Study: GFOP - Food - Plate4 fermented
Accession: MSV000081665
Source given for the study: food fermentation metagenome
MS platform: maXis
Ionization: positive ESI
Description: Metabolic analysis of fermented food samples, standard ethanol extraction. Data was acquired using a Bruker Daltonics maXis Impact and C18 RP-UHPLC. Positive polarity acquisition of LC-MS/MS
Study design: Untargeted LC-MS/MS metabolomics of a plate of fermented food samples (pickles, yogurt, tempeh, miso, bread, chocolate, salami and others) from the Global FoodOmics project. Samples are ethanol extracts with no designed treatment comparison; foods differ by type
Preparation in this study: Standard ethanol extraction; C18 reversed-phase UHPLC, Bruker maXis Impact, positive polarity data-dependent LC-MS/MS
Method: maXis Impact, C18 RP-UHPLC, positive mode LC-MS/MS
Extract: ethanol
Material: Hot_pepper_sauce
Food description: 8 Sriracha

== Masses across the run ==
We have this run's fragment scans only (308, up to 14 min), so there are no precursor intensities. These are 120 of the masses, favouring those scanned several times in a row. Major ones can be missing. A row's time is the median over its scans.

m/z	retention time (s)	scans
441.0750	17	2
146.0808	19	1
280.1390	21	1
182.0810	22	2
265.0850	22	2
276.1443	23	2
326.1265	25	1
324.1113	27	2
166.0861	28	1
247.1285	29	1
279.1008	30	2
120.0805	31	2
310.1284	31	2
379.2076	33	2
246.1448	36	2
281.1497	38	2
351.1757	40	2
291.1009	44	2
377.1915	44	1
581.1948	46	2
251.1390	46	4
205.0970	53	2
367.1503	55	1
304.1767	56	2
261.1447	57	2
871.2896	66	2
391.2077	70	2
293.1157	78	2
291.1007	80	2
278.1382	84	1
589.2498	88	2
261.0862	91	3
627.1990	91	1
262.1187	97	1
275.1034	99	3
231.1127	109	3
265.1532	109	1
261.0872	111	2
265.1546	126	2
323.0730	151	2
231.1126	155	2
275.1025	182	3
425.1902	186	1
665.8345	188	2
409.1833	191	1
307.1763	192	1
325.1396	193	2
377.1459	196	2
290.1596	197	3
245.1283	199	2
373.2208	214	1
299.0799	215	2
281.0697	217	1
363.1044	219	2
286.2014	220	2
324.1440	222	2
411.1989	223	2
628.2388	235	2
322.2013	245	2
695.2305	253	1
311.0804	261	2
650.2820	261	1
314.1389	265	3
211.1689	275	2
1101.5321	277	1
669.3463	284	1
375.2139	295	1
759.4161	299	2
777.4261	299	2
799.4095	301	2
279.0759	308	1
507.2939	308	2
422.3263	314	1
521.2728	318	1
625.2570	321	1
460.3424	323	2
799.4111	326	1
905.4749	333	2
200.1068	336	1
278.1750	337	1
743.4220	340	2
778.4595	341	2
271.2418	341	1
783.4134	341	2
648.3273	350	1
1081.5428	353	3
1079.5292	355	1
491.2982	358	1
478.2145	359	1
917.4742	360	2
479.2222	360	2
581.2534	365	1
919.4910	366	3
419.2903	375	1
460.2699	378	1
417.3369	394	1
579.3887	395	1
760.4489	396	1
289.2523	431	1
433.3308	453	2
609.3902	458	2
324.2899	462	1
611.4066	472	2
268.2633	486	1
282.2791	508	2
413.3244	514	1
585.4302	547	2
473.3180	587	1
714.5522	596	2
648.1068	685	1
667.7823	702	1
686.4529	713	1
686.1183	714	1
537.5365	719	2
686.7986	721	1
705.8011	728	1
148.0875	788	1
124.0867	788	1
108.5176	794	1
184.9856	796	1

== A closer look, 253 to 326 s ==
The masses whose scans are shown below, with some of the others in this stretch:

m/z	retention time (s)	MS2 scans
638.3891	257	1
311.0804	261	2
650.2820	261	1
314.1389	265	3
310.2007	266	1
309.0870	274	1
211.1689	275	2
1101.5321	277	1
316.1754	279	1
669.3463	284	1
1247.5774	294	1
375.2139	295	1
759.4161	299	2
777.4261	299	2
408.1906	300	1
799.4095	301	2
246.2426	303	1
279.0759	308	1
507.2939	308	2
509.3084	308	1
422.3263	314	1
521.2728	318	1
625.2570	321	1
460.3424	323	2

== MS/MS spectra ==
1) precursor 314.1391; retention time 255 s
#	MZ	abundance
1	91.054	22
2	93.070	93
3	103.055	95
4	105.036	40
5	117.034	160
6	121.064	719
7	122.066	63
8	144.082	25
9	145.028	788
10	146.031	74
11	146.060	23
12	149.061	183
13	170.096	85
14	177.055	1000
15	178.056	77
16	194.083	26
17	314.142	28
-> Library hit: feruloyltyramine; C18H19NO4; [M+H]+; COc1cc(C=CC(=O)NCCc2ccc(O)cc2)ccc1O.
Peak formulas, by exact mass:
- 91.054 = C7H7+ benzyl/tropylium
- 93.070 = C7H9+
- 103.055 = C8H7+
- 117.034 = C8H5O+
- 121.064 = C8H9O+ (*CCc1ccc(O)cc1)
- 145.028 = C9H5O2+
- 177.055 = C10H9O3+ feruloyl acylium
- 314.142 = C18H20NO4+ precursor

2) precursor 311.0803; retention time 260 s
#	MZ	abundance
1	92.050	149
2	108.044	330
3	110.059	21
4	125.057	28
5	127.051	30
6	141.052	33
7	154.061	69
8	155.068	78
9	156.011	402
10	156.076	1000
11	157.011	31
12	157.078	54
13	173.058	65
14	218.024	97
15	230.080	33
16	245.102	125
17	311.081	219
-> Composition C12H15N4O4S+; not identified further. Class: Benzene and substituted derivatives.
Peak formulas, by exact mass:
- 92.050 = C6H6N+
- 108.044 = C6H6NO+
- 154.061 = C6H8N3O2+
- 156.011 = C6H6NO2S+
- 156.076 = C6H10N3O2+
- 311.081 = C12H15N4O4S+ precursor

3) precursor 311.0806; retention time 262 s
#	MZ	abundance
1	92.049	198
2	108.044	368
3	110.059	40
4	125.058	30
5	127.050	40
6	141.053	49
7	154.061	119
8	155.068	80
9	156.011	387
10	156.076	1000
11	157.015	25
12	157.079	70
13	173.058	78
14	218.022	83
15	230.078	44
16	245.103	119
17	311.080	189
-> Composition C12H15N4O4S+; not identified further.
Peak formulas, by exact mass:
- 92.049 = C6H6N+
- 108.044 = C6H6NO+
- 127.050 = C5H7N2O2+
- 154.061 = C6H8N3O2+
- 156.011 = C6H6NO2S+
- 156.076 = C6H10N3O2+
- 218.022 = C6H8N3O4S+ (C6H7N lost)
- 245.103 = C12H13N4O2+ (H2O2S lost)
- 311.080 = C12H15N4O4S+ precursor

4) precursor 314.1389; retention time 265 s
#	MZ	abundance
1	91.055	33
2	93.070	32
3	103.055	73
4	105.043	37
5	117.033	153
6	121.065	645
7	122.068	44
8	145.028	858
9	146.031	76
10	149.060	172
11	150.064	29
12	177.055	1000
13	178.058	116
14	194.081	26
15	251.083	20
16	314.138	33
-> Putatively feruloyltyramine (C18H19NO4, [M+H]+): C(=CC(=O)NCCc1ccc(O)cc1)c1ccc(O)c(OC)c1.
Peak formulas, by exact mass:
- 91.055 = C7H7+ benzyl/tropylium
- 93.070 = C7H9+
- 103.055 = C8H7+
- 117.033 = C8H5O+
- 121.065 = C8H9O+ (*CCc1ccc(O)cc1)
- 145.028 = C9H5O2+
- 149.060 = C9H9O2+ (*C=Cc1ccc(O)c(OC)c1)
- 177.055 = C10H9O3+ feruloyl acylium
- 194.081 = C10H12NO3+ (*NC(=O)C=Cc1ccc(O)c(OC)c1)
- 314.138 = C18H20NO4+ precursor

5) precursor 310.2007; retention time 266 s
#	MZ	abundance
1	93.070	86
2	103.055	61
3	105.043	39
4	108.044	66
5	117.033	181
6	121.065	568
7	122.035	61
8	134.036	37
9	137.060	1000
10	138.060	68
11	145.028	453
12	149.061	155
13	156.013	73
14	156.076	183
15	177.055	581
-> C17H28NO4+; most likely C17H24O4 as [M+NH4]+. No structure assigned.
Chance of each structure for C17H24O4 [M+NH4]+:
- Gingerdione, CCCCCC(=O)CC(=O)CCc1ccc(O)c(OC)c1, p=0.23
- 6-Hydroxyshogaol, CCCCC(O)C=CC(=O)CCc1ccc(O)c(OC)c1, p=0.05
- something else, p=0.72
Peak formulas, by exact mass:
- 93.070 = C7H9+
- 103.055 = C8H7+
- 117.033 = C8H5O+
- 121.065 = C8H9O+
- 137.060 = C8H9O2+
- 145.028 = C9H5O2+

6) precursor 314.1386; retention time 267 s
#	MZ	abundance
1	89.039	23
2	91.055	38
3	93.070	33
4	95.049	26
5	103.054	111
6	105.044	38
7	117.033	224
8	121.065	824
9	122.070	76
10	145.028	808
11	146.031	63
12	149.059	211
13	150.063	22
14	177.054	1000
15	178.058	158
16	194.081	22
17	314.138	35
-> feruloyltyramine, C18H19NO4, [M+H]+, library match (level 2). SMILES c1(CCNC(=O)C=Cc2ccc(O)c(OC)c2)ccc(O)cc1.
Peak formulas, by exact mass:
- 89.039 = C7H5+
- 91.055 = C7H7+ benzyl/tropylium
- 93.070 = C7H9+
- 95.049 = C6H7O+ (*c1ccc(O)cc1)
- 103.054 = C8H7+
- 117.033 = C8H5O+
- 121.065 = C8H9O+ (*CCc1ccc(O)cc1)
- 145.028 = C9H5O2+
- 149.059 = C9H9O2+ (*C=Cc1ccc(O)c(OC)c1)
- 177.054 = C10H9O3+ feruloyl acylium
- 194.081 = C10H12NO3+ (*NC(=O)C=Cc1ccc(O)c(OC)c1)
- 314.138 = C18H20NO4+ precursor

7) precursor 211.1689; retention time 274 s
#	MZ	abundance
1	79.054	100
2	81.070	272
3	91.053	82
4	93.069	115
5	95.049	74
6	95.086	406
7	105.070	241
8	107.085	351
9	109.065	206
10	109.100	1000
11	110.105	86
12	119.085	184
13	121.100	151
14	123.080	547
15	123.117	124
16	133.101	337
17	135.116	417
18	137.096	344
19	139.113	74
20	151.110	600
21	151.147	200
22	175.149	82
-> C13H23O2+; most likely C13H22O2 as [M+H]+. No structure assigned.
Peak formulas, by exact mass:
- 79.054 = C6H7+
- 81.070 = C6H9+
- 91.053 = C7H7+
- 93.069 = C7H9+
- 95.049 = C6H7O+
- 95.086 = C7H11+
- 105.070 = C8H9+
- 107.085 = C8H11+
- 109.065 = C7H9O+
- 109.100 = C8H13+
- 123.080 = C8H11O+ (C5H12O lost)
- 123.117 = C9H15+ (C4H8O2 lost)
- 133.101 = C10H13+
- 135.116 = C10H15+ (C3H8O2 lost)
- 137.096 = C9H13O+ (C4H10O lost)
- 139.113 = C9H15O+ (C4H8O lost)
- 151.147 = C11H19+ (C2H4O2 lost)

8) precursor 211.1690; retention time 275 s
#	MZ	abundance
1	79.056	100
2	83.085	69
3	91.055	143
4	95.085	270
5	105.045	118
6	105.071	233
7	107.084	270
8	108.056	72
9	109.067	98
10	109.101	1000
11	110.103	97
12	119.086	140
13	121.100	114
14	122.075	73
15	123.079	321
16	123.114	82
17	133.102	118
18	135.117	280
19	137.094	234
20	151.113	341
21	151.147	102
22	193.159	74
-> Neutral losses: C2H4O2 to 151.147. Small ions: 135.117 C10H15+, 109.101 C8H13+, 95.085 C7H11+, 83.085 C6H11+. No confident formula. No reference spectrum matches.

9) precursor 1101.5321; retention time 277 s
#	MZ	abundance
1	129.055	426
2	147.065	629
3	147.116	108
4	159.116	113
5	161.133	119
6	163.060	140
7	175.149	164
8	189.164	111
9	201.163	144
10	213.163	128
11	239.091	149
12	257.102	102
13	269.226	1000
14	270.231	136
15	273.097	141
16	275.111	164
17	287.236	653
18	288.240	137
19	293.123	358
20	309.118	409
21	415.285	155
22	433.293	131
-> Tentatively C=CC(C)(CCC=C(CO)CCC=C(C)CCC=C(C)COC1OC(COC2OC(C)C(O)C(O)C2O)C(OC2OC(C)C(O)C(O)C2O)C(O)C1O)OC1OC(CO)C(OC2OC(CO)C(O)C(O)C2O)C(O)C1O or a related isomer (C50H84O26, [M+H]+).
Chance of each structure for C50H84O26 [M+H]+:
- C=CC(C)(CCC=C(CO)CCC=C(C)CCC=C(C)COC1OC(COC2OC(C)C(O)C(O)C2O)C(OC2OC(C)C(O)C(O)C2O)C(O)C1O)OC1OC(CO)C(OC2OC(CO)C(O)C(O)C2O)C(O)C1O, p=0.08
- C=CC(C)(CCC=C(C)CCC=C(C)C(O)CC=C(C)COC1OC(COC2OC(C)C(O)C(O)C2O)C(OC2OC(C)C(O)C(O)C2O)C(O)C1O)OC1OC(CO)C(O)C(O)C1OC1OC(CO)C(O)C(O)C1O, p=0.06
- Capsianoside III, C=CC(C)(CCC=C(C)CCC=C(C)CCC=C(C)COC1OC(CO)C(O)C(O)C1OC1OC(COC2OC(C)C(O)C(O)C2O)C(O)C(O)C1O)OC1OC(CO)C(O)C(O)C1OC1OC(CO)C(O)C(O)C1O, p=0.03
- something else, p=0.83
Peak formulas, by exact mass:
- 129.055 = C6H9O3+
- 147.065 = C6H11O4+
- 147.116 = C11H15+
- 159.116 = C12H15+
- 161.133 = C12H17+
- 163.060 = C6H11O5+
- 189.164 = C14H21+
- 201.163 = C15H21+
- 213.163 = C16H21+
- 239.091 = C12H15O5+
- 257.102 = C12H17O6+
- 269.226 = C20H29+
- 273.097 = C12H17O7+
- 275.111 = C12H19O7+
- 287.236 = C20H31O+
- 293.123 = C12H21O8+
- 309.118 = C12H21O9+
- 433.293 = C26H41O5+

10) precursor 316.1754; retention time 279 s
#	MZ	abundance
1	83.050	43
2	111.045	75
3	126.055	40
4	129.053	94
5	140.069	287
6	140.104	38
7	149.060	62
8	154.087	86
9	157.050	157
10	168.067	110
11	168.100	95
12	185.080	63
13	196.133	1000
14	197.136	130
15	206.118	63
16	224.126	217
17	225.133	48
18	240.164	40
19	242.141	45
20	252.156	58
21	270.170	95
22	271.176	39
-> Candidate ion formulas, none certain: C15H26NO6+ 0.53. Top candidate: [M+H]+ of C15H25NO6. Under C15H26NO6+: peaks explained: 270.170 C14H24NO4+, 225.133 C9H21O6+, 196.133 C11H18NO2+, 185.080 C9H13O4+, 157.050 C7H9O4+, 154.087 C8H12NO2+, 149.060 C9H9O2+, 140.069 C7H10NO2+, 129.053 C6H9O3+. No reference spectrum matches.

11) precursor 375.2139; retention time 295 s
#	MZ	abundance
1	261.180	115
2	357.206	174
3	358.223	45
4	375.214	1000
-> Best ion formula, uncertain: C20H32NaO5+.

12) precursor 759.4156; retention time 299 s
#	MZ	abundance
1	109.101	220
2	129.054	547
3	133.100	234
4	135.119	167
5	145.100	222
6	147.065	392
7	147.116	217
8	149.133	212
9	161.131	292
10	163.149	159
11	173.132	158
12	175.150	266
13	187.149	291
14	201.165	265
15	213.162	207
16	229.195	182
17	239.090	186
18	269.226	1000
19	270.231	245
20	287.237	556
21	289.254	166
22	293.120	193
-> C38H63O15+; most likely C38H62O15 as [M+H]+. No structure assigned.
Peak formulas, by exact mass:
- 109.101 = C8H13+
- 129.054 = C6H9O3+
- 145.100 = C11H13+
- 147.065 = C6H11O4+
- 147.116 = C11H15+
- 149.133 = C11H17+
- 161.131 = C12H17+
- 173.132 = C13H17+
- 187.149 = C14H19+
- 229.195 = C17H25+
- 269.226 = C20H29+
- 287.237 = C20H31O+

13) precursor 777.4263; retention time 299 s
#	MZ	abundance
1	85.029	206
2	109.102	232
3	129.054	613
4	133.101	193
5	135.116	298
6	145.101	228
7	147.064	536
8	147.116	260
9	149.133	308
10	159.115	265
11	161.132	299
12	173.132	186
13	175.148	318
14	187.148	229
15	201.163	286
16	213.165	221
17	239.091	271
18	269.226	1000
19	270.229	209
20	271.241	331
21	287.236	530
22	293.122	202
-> C38H65O16+; most likely C38H64O16 as [M+H]+. No structure assigned.
Peak formulas, by exact mass:
- 85.029 = C4H5O2+
- 109.102 = C8H13+
- 129.054 = C6H9O3+
- 133.101 = C10H13+
- 135.116 = C10H15+
- 145.101 = C11H13+
- 147.064 = C6H11O4+
- 147.116 = C11H15+
- 149.133 = C11H17+
- 161.132 = C12H17+
- 173.132 = C13H17+
- 175.148 = C13H19+
- 187.148 = C14H19+
- 201.163 = C15H21+
- 239.091 = C12H15O5+
- 269.226 = C20H29+
- 271.241 = C20H31+
- 287.236 = C20H31O+
- 293.122 = C12H21O8+

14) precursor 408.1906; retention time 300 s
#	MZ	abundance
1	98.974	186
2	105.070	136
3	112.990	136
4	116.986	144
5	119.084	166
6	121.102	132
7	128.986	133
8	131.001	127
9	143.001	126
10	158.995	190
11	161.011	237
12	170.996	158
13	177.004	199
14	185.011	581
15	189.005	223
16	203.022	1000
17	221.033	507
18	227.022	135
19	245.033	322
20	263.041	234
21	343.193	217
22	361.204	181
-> Small ions: 121.102 C9H13+, 105.070 C8H9+. No confident formula. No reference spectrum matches.

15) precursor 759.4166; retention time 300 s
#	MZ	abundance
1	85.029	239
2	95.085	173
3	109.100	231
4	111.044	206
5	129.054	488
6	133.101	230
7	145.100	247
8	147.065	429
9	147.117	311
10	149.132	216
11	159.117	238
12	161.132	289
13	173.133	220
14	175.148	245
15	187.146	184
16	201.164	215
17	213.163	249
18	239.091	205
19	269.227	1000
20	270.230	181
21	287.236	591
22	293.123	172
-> Appears at about the same time as scan 13, and the two masses fit one molecule, C38H64O16, as [M+H]+ there and [M+H-H2O]+ here. That would make the ion C38H63O15+.
Peak formulas, by exact mass:
- 85.029 = C4H5O2+
- 95.085 = C7H11+
- 109.100 = C8H13+
- 111.044 = C6H7O2+
- 129.054 = C6H9O3+
- 133.101 = C10H13+
- 147.065 = C6H11O4+
- 147.117 = C11H15+
- 149.132 = C11H17+
- 159.117 = C12H15+
- 161.132 = C12H17+
- 173.133 = C13H17+
- 175.148 = C13H19+
- 201.164 = C15H21+
- 213.163 = C16H21+
- 239.091 = C12H15O5+
- 269.227 = C20H29+
- 287.236 = C20H31O+
- 293.123 = C12H21O8+

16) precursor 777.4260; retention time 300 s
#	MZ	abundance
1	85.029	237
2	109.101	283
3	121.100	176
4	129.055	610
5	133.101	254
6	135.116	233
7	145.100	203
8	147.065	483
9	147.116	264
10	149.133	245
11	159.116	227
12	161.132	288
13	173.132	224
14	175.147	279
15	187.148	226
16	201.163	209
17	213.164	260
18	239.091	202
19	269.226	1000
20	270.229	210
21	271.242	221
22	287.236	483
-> C38H65O16+; most likely C38H64O16 as [M+H]+. No structure assigned.
Peak formulas, by exact mass:
- 85.029 = C4H5O2+
- 109.101 = C8H13+
- 121.100 = C9H13+
- 129.055 = C6H9O3+
- 133.101 = C10H13+
- 135.116 = C10H15+
- 145.100 = C11H13+
- 147.065 = C6H11O4+
- 147.116 = C11H15+
- 149.133 = C11H17+
- 159.116 = C12H15+
- 161.132 = C12H17+
- 173.132 = C13H17+
- 175.147 = C13H19+
- 187.148 = C14H19+
- 201.163 = C15H21+
- 213.164 = C16H21+
- 239.091 = C12H15O5+
- 269.226 = C20H29+
- 271.242 = C20H31+
- 287.236 = C20H31O+

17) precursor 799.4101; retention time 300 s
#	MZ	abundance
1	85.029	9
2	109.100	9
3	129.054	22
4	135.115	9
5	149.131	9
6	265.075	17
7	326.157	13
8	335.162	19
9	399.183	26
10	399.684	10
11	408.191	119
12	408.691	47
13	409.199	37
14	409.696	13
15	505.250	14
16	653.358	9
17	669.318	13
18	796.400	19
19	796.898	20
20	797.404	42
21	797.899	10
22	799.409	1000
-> Comes out with scan 13, and the two masses fit one molecule, C38H64O16, as [M+H]+ there and [M+Na]+ here. That would make the ion C38H64NaO16+.
Peak formulas, by exact mass:
- 85.029 = C4H5O2+
- 109.100 = C8H13+
- 129.054 = C6H9O3+
- 505.250 = C20H41O14+
- 799.409 = C38H64NaO16+ precursor

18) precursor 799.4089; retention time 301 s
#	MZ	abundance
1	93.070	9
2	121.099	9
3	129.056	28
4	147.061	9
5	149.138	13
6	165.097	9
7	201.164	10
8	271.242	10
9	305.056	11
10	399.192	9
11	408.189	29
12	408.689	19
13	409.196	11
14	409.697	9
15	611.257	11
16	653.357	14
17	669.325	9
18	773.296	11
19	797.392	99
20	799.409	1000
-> Elutes with scan 13, and together they fit one molecule, C38H64O16, as [M+H]+ there and [M+Na]+ here. The ion is then C38H64NaO16+.

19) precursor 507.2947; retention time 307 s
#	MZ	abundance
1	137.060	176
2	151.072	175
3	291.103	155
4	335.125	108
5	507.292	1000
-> Composition C26H44NaO8+; not identified further. A better scan would help confirm this.

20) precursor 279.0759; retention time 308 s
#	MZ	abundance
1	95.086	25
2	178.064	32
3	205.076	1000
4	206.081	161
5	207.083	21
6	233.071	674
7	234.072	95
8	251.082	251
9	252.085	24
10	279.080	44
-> C16H11N2O3+; most likely C16H10N2O3 as [M+H]+. No structure assigned.
Chance of each structure for C16H10N2O3 [M+H]+:
- 1-(furan-3-yl)-9H-pyrido[3,4-b]indole-3-carboxylic acid, O=C(O)c1cc2c([nH]c3ccccc32)c(-c2ccoc2)n1, p=0.17
- Dehydroxymethylflazine, O=C(O)c1cc2c([nH]c3ccccc32)c(-c2ccco2)n1, p=0.15
- something else, p=0.68
Peak formulas, by exact mass:
- 205.076 = C14H9N2+ (C2H2O3 lost)
- 233.071 = C15H9N2O+ (CH2O2 lost)

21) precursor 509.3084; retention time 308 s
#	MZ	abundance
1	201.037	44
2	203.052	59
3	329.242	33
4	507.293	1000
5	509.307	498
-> Best ion formula, uncertain: C26H46NaO8+.

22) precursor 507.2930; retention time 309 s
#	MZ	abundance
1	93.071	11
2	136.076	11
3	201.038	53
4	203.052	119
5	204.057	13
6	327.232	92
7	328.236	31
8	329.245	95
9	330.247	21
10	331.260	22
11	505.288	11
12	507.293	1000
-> C26H44NaO8+; most likely C26H44O8 as [M+Na]+. No structure assigned. Class: Prenol lipids.
Peak formulas, by exact mass:
- 203.052 = C6H12NaO6+
- 329.245 = C20H34NaO2+
- 331.260 = C20H36NaO2+

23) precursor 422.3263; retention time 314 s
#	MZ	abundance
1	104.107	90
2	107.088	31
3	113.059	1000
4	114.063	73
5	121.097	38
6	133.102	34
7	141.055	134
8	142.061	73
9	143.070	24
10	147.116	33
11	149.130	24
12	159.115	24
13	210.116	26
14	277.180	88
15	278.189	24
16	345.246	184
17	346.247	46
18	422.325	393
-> Candidate ion formulas, none certain: C25H44NO4+ 0.72. Under C25H44NO4+: assigned ions: 277.180 C17H25O3+, 141.055 C7H9O3+, 113.059 C6H9O2+, 104.107 C5H14NO+. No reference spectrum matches.

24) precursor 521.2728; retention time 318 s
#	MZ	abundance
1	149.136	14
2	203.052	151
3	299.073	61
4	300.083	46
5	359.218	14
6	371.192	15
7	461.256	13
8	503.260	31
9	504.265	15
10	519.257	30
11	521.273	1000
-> C26H42NaO9+; most likely C26H42O9 as [M+Na]+. No structure assigned.
Peak formulas, by exact mass:
- 203.052 = C6H12NaO6+
- 299.073 = C11H16NaO8+
- 300.083 = C13H16O8+•
- 359.218 = C20H32NaO4+
- 503.260 = C26H40NaO8+ (H2O lost)
- 521.273 = C26H42NaO9+ precursor

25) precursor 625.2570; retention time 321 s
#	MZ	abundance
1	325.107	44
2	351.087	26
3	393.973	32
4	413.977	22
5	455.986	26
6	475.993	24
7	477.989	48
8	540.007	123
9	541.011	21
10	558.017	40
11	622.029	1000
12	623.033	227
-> Best ion formula, uncertain: C36H37N2O8+. Much of the strong signal is not assigned to this ion.

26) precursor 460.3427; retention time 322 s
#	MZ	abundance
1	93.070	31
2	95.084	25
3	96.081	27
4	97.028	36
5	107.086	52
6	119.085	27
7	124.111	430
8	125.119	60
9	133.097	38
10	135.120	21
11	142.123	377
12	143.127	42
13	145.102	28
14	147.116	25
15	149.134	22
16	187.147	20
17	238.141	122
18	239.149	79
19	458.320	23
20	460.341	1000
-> Composition C28H46NO4+; not identified further.
Peak formulas, by exact mass:
- 93.070 = C7H9+
- 96.081 = C6H10N+
- 97.028 = C5H5O2+
- 107.086 = C8H11+
- 119.085 = C9H11+
- 124.111 = C8H14N+
- 142.123 = C8H16NO+
- 145.102 = C11H13+
- 147.116 = C11H15+
- 460.341 = C28H46NO4+ precursor

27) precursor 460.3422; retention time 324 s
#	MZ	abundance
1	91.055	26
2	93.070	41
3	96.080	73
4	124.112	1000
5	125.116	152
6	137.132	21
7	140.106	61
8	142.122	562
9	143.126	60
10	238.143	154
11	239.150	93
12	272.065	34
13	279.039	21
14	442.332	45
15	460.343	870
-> Composition C28H46NO4+; not identified further.
Peak formulas, by exact mass:
- 93.070 = C7H9+
- 96.080 = C6H10N+
- 124.112 = C8H14N+
- 140.106 = C8H14NO+
- 142.122 = C8H16NO+
- 238.143 = C13H20NO3+
- 442.332 = C28H44NO3+ (H2O lost)
- 460.343 = C28H46NO4+ precursor

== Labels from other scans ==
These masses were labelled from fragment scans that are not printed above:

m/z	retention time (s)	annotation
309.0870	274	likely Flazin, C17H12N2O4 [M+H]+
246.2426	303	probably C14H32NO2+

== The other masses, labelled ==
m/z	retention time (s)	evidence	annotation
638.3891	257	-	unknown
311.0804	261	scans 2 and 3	C12H15N4O4S+
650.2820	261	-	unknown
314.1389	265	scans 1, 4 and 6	putatively feruloyltyramine, C18H19NO4 [M+H]+
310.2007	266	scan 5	probably C17H24O4 [M+NH4]+
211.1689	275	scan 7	probably C13H22O2 [M+H]+
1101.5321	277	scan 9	tentatively C=CC(C)(CCC=C(CO)CCC=C(C)CCC=C(C)COC1OC(COC2OC(C)C(O)C(O)C2O)C(OC2OC(C)C(O)C(O)C2O)C(O)C1O)OC1OC(CO)C(OC2OC(CO)C(O)C(O)C2O)C(O)C1O or an isomer, C50H84O26 [M+H]+
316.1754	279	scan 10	unknown
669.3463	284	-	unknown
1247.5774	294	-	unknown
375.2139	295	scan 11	tentatively C20H32NaO5+
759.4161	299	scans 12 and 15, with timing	probably [M+H-H2O]+ of the molecule that gives 777.4261 (C38H64O16)
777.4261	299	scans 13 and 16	probably C38H64O16 [M+H]+
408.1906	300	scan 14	unknown
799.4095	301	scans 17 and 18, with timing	probably [M+Na]+ of the molecule that gives 777.4261 (C38H64O16)
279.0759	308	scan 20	probably C16H10N2O3 [M+H]+
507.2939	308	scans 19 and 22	probably C26H44O8 [M+Na]+
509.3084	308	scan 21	tentatively C26H46NaO8+
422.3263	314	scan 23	unknown
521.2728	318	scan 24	probably C26H42O9 [M+Na]+
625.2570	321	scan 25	tentatively C36H37N2O8+ (the spectrum may be mixed)
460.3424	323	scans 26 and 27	C28H46NO4+

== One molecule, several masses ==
- At 299 s, 3 masses probably come from one molecule, C38H64O16: 777.4261 [M+H]+, 799.4095 [M+Na]+ and 759.4161 [M+H-H2O]+.